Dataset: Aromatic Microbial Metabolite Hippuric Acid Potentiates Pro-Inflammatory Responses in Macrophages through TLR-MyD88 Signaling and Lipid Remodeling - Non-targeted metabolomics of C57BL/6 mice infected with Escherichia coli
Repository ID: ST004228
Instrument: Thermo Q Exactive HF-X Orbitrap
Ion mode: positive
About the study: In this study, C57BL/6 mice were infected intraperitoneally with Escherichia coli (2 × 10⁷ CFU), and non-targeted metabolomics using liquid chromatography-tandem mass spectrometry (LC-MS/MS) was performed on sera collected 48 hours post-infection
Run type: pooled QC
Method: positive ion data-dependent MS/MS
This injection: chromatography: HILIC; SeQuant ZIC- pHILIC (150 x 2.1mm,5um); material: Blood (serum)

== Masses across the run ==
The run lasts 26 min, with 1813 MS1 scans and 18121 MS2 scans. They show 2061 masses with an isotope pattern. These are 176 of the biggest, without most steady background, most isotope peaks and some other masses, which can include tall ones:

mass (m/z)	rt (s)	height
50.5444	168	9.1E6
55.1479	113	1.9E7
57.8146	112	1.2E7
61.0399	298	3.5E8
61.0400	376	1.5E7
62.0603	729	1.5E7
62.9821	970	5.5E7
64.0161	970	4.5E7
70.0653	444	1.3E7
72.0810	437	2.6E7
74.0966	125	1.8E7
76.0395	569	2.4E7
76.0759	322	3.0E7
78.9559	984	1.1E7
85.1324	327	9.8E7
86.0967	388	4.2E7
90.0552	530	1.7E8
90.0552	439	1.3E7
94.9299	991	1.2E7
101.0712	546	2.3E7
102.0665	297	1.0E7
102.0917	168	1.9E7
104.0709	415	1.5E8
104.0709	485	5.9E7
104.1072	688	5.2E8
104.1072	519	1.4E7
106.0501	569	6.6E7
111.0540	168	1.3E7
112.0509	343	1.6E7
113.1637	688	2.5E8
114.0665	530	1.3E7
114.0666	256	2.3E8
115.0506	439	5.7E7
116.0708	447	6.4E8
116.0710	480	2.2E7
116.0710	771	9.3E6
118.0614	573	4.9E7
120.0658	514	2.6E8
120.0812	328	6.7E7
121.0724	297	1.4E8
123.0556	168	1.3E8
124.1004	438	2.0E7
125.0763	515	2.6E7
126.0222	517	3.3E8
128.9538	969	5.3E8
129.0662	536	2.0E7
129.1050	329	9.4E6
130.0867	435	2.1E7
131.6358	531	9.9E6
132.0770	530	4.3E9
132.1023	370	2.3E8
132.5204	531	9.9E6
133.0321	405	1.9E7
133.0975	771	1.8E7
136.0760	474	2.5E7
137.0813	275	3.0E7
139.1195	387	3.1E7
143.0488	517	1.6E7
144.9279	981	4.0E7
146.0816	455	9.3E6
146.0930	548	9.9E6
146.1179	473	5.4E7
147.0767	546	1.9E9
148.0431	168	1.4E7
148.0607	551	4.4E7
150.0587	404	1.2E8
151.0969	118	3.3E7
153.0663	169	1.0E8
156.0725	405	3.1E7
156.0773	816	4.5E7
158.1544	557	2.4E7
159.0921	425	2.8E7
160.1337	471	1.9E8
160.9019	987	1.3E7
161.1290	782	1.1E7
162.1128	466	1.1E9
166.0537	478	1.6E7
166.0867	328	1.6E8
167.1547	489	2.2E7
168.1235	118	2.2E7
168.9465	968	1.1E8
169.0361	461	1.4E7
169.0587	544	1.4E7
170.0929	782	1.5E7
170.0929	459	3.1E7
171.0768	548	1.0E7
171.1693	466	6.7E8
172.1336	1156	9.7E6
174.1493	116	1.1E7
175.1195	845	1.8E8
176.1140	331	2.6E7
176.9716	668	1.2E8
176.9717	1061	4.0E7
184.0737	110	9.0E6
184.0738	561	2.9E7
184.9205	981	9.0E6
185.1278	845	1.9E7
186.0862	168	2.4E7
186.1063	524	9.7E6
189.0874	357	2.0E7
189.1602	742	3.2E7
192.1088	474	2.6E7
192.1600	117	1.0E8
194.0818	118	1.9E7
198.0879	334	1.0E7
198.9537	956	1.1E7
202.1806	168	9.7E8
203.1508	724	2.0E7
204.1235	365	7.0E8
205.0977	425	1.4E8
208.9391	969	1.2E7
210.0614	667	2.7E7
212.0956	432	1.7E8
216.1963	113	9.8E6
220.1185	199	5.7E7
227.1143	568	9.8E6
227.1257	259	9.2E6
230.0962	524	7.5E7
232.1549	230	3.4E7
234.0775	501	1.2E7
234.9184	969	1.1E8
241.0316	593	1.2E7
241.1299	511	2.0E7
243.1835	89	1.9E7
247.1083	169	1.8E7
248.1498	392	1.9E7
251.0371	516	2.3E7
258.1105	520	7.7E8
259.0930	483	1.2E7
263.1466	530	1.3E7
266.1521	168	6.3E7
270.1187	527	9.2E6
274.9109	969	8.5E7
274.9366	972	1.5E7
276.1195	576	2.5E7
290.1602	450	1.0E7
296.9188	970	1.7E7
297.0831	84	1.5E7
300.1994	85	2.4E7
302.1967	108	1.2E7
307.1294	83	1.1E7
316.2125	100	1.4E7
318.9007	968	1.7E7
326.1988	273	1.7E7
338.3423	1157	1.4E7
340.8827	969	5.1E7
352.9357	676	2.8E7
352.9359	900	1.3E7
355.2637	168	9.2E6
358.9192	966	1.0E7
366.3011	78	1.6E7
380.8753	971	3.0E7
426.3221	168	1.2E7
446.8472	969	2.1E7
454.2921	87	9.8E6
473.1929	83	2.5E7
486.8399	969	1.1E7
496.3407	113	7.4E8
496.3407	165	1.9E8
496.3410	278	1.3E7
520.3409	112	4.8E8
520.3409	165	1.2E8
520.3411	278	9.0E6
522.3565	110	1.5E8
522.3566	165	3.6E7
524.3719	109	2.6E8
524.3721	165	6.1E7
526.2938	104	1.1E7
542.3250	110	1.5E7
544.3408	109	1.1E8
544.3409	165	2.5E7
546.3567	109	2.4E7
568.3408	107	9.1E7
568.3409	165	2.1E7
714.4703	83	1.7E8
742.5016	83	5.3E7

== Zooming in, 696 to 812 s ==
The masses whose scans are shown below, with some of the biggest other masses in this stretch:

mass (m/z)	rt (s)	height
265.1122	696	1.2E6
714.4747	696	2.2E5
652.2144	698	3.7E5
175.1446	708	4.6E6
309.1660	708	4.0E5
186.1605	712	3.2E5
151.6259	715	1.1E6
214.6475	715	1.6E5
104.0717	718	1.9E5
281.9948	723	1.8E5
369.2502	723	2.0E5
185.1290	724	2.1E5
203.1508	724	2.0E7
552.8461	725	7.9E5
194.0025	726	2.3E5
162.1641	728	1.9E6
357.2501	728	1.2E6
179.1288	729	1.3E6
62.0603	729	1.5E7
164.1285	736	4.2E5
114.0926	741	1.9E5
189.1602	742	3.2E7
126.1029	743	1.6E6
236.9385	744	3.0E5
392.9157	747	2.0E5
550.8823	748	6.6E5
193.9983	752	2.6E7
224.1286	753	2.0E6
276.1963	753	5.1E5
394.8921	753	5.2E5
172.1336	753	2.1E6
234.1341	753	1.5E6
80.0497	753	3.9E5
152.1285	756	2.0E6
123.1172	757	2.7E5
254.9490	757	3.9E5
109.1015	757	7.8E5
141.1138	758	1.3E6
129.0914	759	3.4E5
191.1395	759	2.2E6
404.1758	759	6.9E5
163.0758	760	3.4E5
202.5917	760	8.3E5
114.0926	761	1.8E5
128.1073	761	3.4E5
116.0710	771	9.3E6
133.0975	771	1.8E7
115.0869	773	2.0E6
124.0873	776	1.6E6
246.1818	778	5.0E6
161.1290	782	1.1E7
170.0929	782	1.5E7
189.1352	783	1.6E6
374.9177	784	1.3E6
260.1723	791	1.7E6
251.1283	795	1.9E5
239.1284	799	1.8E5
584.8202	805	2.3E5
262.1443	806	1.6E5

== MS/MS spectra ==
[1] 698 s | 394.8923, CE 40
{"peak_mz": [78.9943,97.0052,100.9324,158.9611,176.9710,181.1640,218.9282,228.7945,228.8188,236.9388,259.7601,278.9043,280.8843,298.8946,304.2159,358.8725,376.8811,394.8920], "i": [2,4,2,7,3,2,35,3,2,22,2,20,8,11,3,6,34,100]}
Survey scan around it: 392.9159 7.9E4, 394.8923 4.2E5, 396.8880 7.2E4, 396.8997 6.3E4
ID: Reads as inorganic or metal-containing ion.

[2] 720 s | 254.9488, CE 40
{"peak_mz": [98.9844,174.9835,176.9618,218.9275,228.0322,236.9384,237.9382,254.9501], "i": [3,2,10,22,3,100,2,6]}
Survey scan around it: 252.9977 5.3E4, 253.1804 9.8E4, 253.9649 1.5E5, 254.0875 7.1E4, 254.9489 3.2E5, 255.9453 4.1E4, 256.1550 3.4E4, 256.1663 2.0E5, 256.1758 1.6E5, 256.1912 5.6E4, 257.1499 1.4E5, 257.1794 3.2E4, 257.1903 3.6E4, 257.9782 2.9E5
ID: Reads as inorganic or metal-containing ion.

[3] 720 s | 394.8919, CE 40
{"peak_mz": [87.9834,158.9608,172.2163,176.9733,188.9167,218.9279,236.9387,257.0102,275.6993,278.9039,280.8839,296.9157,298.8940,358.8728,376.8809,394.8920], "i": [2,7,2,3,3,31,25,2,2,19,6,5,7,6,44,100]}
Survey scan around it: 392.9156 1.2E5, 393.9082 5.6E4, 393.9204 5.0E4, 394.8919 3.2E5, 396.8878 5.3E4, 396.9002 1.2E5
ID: Reads as inorganic or metal-containing ion.

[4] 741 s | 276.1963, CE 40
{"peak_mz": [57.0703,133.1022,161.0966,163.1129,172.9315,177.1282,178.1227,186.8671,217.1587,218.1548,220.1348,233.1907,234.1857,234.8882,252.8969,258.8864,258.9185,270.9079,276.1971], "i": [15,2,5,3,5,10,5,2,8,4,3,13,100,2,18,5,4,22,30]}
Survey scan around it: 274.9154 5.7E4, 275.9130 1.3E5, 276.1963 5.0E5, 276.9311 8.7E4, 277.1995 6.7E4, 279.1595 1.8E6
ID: The ion is C17H26NO2+.
Peaks:
57.0703 = C4H9+
161.0966 = C11H13O+
177.1282 = C12H17O+ (C5H9NO lost)
178.1227 = C11H16NO+ (C6H10O lost)
217.1587 = C15H21O+ (C2H5NO lost)
233.1907 = C16H25O+ (HNCO lost)
234.1857 = C15H24NO+ (C2H2O lost)
276.1971 = C17H26NO2+ precursor
Chance of each structure for C17H25NO2 [M+H]+:
CC(C)(C)c1cc(C2CC(=O)N2)cc(C(C)(C)C)c1O (in silico) 0.10
3-(3,5-ditert-butyl-2-hydroxyphenyl)prop-2-enamide, CC(C)(C)c1cc(C=CC(N)=O)c(O)c(C(C)(C)C)c1 0.03
something else 0.87

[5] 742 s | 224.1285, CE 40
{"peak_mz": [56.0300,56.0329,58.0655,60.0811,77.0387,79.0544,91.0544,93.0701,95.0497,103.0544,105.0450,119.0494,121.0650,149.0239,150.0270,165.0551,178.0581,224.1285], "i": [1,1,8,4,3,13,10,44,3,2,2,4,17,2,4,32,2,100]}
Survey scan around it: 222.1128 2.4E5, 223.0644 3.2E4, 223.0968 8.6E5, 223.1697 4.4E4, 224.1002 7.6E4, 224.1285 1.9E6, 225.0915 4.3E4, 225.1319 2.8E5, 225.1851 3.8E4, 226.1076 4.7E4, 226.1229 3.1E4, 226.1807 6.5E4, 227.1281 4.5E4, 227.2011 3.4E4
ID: The ion is C12H18NO3+.
Peaks:
58.0655 = C3H8N+
60.0811 = C3H10N+
77.0387 = C6H5+
79.0544 = C6H7+
91.0544 = C7H7+
93.0701 = C7H9+
95.0497 = C6H7O+
103.0544 = C8H7+
119.0494 = C8H7O+
121.0650 = C8H9O+
165.0551 = C9H9O3+ (C3H9N lost)
224.1285 = C12H18NO3+ precursor
Chance of each structure for C12H18NO3 [M]+:
tyrosine betaine, C[N+](C)(C)C(Cc1ccc(O)cc1)C(=O)O 0.10
C[N+](C)(C)CC(OC(=O)O)c1ccccc1 (in silico) 0.05
something else 0.85

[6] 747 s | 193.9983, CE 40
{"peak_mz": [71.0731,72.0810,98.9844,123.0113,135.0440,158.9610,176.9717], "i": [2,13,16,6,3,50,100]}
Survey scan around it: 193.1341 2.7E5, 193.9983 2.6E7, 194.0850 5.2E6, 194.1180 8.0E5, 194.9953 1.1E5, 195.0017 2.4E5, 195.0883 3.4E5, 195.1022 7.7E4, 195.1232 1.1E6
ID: Likely Medronic acid, O=P(O)(O)CP(=O)(O)O (CH6O6P2, [M+NH4]+). Likely class: Organic phosphonic acids and derivatives.
Peaks:
158.9610 = CH5O5P2+ (H2O + NH3 lost)
176.9717 = CH7O6P2+ (NH3 lost)
Chance of each structure for CH6O6P2 [M+NH4]+:
Medronic acid, O=P(O)(O)CP(=O)(O)O 0.80
something else 0.20

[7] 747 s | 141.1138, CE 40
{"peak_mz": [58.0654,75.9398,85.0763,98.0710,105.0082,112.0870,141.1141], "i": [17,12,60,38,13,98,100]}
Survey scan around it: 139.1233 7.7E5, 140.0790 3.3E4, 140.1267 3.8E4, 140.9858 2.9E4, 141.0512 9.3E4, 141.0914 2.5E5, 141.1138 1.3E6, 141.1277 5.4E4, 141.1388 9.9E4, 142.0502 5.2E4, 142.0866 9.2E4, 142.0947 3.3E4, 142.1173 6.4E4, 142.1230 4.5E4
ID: [M+H]+ of C6H12N4; probably Methenamine, C1N2CN3CN1CN(C2)C3 or a near isomer. Likely class: Diazinanes.
Peaks:
58.0654 = C3H8N+ (C3H5N3 lost)
85.0763 = C4H9N2+ (C2H4N2 lost)
98.0710 = C4H8N3+ (C2H5N lost)
112.0870 = C5H10N3+ (CH3N lost)
141.1141 = C6H13N4+ precursor
Chance of each structure for C6H12N4 [M+H]+:
Methenamine, C1N2CN3CN1CN(C2)C3 0.44
something else 0.56

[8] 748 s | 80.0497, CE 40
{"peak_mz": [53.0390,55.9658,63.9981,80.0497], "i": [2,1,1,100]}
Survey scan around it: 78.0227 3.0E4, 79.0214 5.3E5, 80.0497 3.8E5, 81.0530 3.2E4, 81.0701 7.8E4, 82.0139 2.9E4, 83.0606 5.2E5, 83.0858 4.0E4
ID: The ion is C5H6N+.
Peaks:
53.0390 = C4H5+ (HCN lost)
80.0497 = C5H6N+ precursor

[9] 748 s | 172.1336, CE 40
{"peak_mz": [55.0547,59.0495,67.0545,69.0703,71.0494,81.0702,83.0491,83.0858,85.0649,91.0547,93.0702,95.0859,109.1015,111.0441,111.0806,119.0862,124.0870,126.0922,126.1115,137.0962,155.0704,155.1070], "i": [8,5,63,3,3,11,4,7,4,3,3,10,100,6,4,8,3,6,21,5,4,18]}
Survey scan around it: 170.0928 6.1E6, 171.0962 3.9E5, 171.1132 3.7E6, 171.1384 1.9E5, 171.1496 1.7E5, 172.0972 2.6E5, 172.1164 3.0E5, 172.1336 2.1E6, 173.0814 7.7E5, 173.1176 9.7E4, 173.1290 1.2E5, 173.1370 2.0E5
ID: The ion is C9H18NO2+.
Peaks:
55.0547 = C4H7+
59.0495 = C3H7O+
67.0545 = C5H7+
81.0702 = C6H9+ (C3H9NO2 lost)
83.0858 = C6H11+ (C3H7NO2 lost)
95.0859 = C7H11+ (C2H7NO2 lost)
109.1015 = C8H13+ (CH5NO2 lost)
111.0806 = C7H11O+ (C2H7NO lost)
119.0862 = C9H11+ (2 H2O + NH3 lost)
137.0962 = C9H13O+ (H2O + NH3 lost)
155.1070 = C9H15O2+ (NH3 lost)

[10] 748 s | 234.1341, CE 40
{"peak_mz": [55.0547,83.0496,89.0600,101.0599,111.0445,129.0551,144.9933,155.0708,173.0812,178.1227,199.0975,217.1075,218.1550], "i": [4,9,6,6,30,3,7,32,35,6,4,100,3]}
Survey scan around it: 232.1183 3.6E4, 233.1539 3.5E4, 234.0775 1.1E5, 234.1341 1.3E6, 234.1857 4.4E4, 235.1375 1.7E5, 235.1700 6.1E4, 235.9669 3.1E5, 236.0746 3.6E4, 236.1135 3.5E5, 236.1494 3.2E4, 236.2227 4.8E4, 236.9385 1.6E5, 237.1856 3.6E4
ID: The ion is C10H20NO5+.
Peaks:
83.0496 = C5H7O+
89.0600 = C4H9O2+
101.0599 = C5H9O2+
111.0445 = C6H7O2+
155.0708 = C8H11O3+
173.0812 = C8H13O4+ (C2H7NO lost)
199.0975 = C10H15O4+ (H2O + NH3 lost)
217.1075 = C10H17O5+ (NH3 lost)

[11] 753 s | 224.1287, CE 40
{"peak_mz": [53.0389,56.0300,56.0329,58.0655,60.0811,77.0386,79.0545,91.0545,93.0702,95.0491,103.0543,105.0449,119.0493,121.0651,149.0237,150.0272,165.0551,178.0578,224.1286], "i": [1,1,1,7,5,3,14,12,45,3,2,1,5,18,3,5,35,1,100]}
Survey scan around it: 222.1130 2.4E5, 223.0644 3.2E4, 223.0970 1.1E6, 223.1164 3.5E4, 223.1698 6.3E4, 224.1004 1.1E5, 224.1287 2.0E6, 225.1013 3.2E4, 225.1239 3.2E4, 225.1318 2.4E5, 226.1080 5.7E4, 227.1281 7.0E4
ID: The ion is C12H18NO3+.
Peaks:
58.0655 = C3H8N+
60.0811 = C3H10N+
77.0386 = C6H5+
79.0545 = C6H7+
91.0545 = C7H7+
93.0702 = C7H9+
95.0491 = C6H7O+
103.0543 = C8H7+
119.0493 = C8H7O+
121.0651 = C8H9O+
165.0551 = C9H9O3+ (C3H9N lost)
224.1286 = C12H18NO3+ precursor
Chance of each structure for C12H18NO3 [M]+:
tyrosine betaine, C[N+](C)(C)C(Cc1ccc(O)cc1)C(=O)O 0.10
C[N+](C)(C)CC(OC(=O)O)c1ccccc1 (in silico) 0.05
something else 0.85

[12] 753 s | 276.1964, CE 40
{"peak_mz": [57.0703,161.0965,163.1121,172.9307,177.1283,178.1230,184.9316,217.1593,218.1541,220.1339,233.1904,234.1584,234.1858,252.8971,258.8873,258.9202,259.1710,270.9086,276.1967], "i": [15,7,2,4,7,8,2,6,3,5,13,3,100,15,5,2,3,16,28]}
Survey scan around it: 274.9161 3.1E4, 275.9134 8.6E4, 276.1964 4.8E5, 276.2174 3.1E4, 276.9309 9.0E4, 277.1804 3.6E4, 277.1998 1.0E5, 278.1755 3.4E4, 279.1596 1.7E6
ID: The ion is C17H26NO2+.
Peaks:
57.0703 = C4H9+
161.0965 = C11H13O+
177.1283 = C12H17O+ (C5H9NO lost)
178.1230 = C11H16NO+ (C6H10O lost)
217.1593 = C15H21O+ (C2H5NO lost)
220.1339 = C13H18NO2+ (C4H8 lost)
233.1904 = C16H25O+ (HNCO lost)
234.1858 = C15H24NO+ (C2H2O lost)
276.1967 = C17H26NO2+ precursor
Chance of each structure for C17H25NO2 [M+H]+:
CC(C)(C)c1cc(C2CC(=O)N2)cc(C(C)(C)C)c1O (in silico) 0.10
3-(3,5-ditert-butyl-2-hydroxyphenyl)prop-2-enamide, CC(C)(C)c1cc(C=CC(N)=O)c(O)c(C(C)(C)C)c1 0.03
something else 0.87

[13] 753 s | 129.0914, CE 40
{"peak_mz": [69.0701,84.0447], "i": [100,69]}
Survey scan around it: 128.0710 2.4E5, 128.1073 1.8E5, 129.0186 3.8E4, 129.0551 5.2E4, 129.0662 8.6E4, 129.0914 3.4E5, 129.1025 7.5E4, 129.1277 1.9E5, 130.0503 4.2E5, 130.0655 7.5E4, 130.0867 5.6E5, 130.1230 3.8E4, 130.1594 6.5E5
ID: The ion is C7H13O2+.
Peaks:
69.0701 = C5H9+ (C2H4O2 lost)
Chance of each structure for C7H12O2 [M+H]+:
3-Methyl-3-butenyl acetate, C=C(C)CCOC(C)=O 0.09
(2-methylcyclopropyl)methyl acetate, CC(=O)OCC1CC1C 0.05
4-Penten-1-yl acetate, C=CCCCOC(C)=O 0.04
2-methylidene-4-propyl-1,3-dioxolane, C=C1OCC(CCC)O1 0.04
1-cyclopentyloxyethenol, C=C(O)OC1CCCC1 0.03
something else 0.75

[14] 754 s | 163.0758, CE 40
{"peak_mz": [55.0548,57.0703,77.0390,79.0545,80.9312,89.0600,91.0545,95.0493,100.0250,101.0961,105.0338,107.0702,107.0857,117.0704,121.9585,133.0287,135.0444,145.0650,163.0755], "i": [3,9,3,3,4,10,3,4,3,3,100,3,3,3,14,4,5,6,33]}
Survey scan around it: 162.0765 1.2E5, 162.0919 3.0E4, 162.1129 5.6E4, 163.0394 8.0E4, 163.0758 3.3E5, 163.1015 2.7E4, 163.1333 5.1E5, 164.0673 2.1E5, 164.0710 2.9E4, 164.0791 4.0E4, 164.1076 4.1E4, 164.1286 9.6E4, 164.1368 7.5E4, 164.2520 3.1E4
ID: The ion is C10H11O2+. Likely class: Benzene and substituted derivatives.
Peaks:
95.0493 = C6H7O+ (C4H4O lost)
105.0338 = C7H5O+ (C3H6O lost)
135.0444 = C8H7O2+ (C2H4 lost)
145.0650 = C10H9O+ (H2O lost)
163.0755 = C10H11O2+ precursor
Chance of each structure for C10H10O2 [M+H]+:
Allyl benzoate, C=CCOC(=O)c1ccccc1 0.40
Benzoylacetone, CC(=O)CC(=O)c1ccccc1 0.19
cyclopropyl benzoate, O=C(OC1CC1)c1ccccc1 0.03
something else 0.38

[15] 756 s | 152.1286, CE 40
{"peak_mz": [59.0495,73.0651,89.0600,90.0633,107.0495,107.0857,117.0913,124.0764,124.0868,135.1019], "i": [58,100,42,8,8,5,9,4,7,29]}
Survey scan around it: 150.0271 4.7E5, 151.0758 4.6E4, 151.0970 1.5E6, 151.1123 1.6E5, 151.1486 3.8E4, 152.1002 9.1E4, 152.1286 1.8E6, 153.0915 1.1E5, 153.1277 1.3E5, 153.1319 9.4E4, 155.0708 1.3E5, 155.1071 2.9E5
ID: C6H18NO3+; most likely C6H14O3 as [M+NH4]+. No structure assigned.
Peaks:
59.0495 = C3H7O+
73.0651 = C4H9O+
89.0600 = C4H9O2+
117.0913 = C6H13O2+ (H2O + NH3 lost)
135.1019 = C6H15O3+ (NH3 lost)
Chance of each structure for C6H14O3 [M+NH4]+:
2-(2-Ethoxyethoxy)ethanol, CCOCCOCCO 0.59
something else 0.41

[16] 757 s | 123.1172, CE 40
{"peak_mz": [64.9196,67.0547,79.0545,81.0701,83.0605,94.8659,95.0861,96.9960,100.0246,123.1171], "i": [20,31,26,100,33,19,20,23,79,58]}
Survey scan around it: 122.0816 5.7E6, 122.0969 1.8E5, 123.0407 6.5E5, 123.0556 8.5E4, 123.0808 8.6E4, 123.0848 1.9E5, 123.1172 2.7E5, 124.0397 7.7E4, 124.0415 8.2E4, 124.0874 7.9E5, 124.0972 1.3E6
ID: The ion is C9H15+.
Peaks:
67.0547 = C5H7+ (C4H8 lost)
79.0545 = C6H7+ (C3H8 lost)
81.0701 = C6H9+ (C3H6 lost)
95.0861 = C7H11+ (C2H4 lost)
123.1171 = C9H15+ precursor

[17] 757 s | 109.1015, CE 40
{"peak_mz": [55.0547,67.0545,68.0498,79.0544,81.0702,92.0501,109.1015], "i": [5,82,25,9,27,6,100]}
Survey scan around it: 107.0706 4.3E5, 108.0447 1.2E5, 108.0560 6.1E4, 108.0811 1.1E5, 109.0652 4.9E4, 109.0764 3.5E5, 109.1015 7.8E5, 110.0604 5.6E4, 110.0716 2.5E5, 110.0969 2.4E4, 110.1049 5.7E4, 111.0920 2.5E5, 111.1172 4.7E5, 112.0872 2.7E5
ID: The ion is C8H13+.
Peaks:
55.0547 = C4H7+ (C4H6 lost)
67.0545 = C5H7+ (C3H6 lost)
79.0544 = C6H7+ (C2H6 lost)
81.0702 = C6H9+ (C2H4 lost)
109.1015 = C8H13+ precursor

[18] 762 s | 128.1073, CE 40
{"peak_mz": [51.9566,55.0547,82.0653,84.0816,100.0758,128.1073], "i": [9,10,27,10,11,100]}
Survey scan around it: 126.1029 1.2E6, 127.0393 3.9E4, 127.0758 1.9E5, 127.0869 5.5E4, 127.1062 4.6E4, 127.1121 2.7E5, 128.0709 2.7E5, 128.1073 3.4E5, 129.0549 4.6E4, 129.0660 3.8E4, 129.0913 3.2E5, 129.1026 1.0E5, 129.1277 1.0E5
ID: C7H14NO+; most likely C7H13NO as [M+H]+. No structure assigned. The spectrum may be mixed.
Peaks:
55.0547 = C4H7+ (C3H7NO lost)
82.0653 = C5H8N+ (C2H6O lost)
84.0816 = C5H10N+ (C2H4O lost)
100.0758 = C5H10NO+ (C2H4 lost)
128.1073 = C7H14NO+ precursor
Chance of each structure for C7H13NO [M+H]+:
1-ethylpiperidin-2-one, CCN1CCCCC1=O 0.20
something else 0.80

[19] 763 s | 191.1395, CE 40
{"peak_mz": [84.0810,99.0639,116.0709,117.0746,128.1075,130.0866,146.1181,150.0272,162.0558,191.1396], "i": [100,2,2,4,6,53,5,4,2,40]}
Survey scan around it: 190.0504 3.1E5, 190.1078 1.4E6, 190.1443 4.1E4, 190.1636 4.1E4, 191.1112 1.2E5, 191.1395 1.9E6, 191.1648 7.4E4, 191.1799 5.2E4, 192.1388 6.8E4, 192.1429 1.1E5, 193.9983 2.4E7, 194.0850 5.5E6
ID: Likely 2-amino-6-(2-hydroxyethylamino)hexanoic acid, NC(CCCCNCCO)C(=O)O (C8H18N2O3, [M+H]+). Likely class: Carboxylic acids and derivatives.
Peaks:
84.0810 = C5H10N+
128.1075 = C7H14NO+ (CH5NO2 lost)
130.0866 = C6H12NO2+ from *CCCCC(N)C(=O)O
146.1181 = C7H16NO2+ (CH3NO lost)
191.1396 = C8H19N2O3+ precursor
Chance of each structure for C8H18N2O3 [M+H]+:
2-amino-6-(2-hydroxyethylamino)hexanoic acid, NC(CCCCNCCO)C(=O)O 0.74
something else 0.26

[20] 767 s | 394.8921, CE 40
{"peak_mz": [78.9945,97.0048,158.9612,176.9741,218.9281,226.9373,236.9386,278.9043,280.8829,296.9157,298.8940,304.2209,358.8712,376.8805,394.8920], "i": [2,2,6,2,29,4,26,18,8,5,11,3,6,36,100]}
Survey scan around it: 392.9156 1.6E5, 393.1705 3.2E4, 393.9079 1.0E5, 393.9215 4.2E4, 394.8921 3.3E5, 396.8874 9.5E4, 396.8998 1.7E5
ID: Reads as inorganic or metal-containing ion.

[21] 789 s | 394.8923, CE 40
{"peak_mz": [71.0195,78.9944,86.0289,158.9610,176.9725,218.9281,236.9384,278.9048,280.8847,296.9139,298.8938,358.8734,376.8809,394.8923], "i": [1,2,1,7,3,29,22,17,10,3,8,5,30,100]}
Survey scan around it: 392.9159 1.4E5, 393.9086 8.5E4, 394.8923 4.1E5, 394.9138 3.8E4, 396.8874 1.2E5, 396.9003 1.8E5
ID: Reads as inorganic or metal-containing ion.

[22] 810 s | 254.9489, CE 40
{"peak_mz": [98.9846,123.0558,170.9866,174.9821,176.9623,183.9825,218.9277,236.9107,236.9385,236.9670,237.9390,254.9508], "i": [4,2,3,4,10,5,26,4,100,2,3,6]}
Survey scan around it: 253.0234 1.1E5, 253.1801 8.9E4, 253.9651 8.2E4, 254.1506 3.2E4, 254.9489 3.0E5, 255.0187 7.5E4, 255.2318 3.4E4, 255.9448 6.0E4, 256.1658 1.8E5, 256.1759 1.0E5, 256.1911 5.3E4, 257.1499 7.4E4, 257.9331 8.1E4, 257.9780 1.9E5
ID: Reads as inorganic or metal-containing ion.

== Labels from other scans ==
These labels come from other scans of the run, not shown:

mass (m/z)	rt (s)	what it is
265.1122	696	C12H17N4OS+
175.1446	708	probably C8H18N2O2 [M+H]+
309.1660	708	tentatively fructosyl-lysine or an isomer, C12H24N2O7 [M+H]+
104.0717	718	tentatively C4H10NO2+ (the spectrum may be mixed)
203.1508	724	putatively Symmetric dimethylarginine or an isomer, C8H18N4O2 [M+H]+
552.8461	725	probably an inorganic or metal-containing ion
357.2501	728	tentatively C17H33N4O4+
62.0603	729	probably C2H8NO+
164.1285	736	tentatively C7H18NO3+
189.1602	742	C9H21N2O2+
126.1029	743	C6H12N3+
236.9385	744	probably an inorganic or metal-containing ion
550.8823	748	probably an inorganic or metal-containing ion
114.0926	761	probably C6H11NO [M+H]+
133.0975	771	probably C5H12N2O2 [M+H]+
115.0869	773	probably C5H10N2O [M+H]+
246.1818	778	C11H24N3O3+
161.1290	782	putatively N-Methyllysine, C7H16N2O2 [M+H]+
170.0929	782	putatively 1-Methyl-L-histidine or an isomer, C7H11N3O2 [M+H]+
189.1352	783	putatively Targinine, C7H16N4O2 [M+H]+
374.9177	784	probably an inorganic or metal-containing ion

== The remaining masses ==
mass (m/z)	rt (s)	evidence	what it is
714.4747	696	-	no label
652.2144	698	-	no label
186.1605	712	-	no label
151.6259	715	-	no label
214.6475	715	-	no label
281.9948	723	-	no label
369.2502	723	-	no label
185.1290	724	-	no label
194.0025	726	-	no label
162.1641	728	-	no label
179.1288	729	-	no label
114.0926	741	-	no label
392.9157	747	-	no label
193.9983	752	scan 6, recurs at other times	likely Medronic acid, CH6O6P2 [M+NH4]+ (perhaps background, or a peak's tail)
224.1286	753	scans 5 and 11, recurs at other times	C12H18NO3+ (perhaps background, or a peak's tail)
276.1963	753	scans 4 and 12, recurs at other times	C17H26NO2+ (perhaps background, or a peak's tail)
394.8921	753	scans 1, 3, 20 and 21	probably an inorganic or metal-containing ion
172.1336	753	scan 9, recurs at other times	C9H18NO2+ (perhaps background, or a peak's tail)
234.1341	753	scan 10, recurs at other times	C10H20NO5+ (perhaps background, or a peak's tail)
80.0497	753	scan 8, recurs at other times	C5H6N+ (perhaps background, or a peak's tail)
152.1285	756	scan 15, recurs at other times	probably C6H14O3 [M+NH4]+ (perhaps background, or a peak's tail)
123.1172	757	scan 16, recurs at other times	C9H15+ (perhaps background, or a peak's tail)
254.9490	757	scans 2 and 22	probably an inorganic or metal-containing ion
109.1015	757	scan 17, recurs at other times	C8H13+ (perhaps background, or a peak's tail)
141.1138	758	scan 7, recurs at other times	likely Methenamine or an isomer, C6H12N4 [M+H]+, usually a lab contaminant (perhaps background, or a peak's tail)
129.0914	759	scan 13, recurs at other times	C7H13O2+ (perhaps background, or a peak's tail)
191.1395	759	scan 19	likely 2-amino-6-(2-hydroxyethylamino)hexanoic acid, C8H18N2O3 [M+H]+
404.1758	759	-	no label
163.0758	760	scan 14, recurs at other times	C10H11O2+ (perhaps background, or a peak's tail)
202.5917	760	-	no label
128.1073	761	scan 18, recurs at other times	probably C7H13NO [M+H]+ (the spectrum may be mixed) (perhaps background, or a peak's tail)
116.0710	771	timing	probably [M+H-NH3]+ of the molecule that gives 133.0975 (C5H12N2O2)
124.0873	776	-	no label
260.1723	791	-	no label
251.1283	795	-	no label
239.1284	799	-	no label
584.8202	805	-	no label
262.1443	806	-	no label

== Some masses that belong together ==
- At 771 s, 2 masses probably come from one molecule, C5H12N2O2: 133.0975 [M+H]+ and 116.0710 [M+H-NH3]+.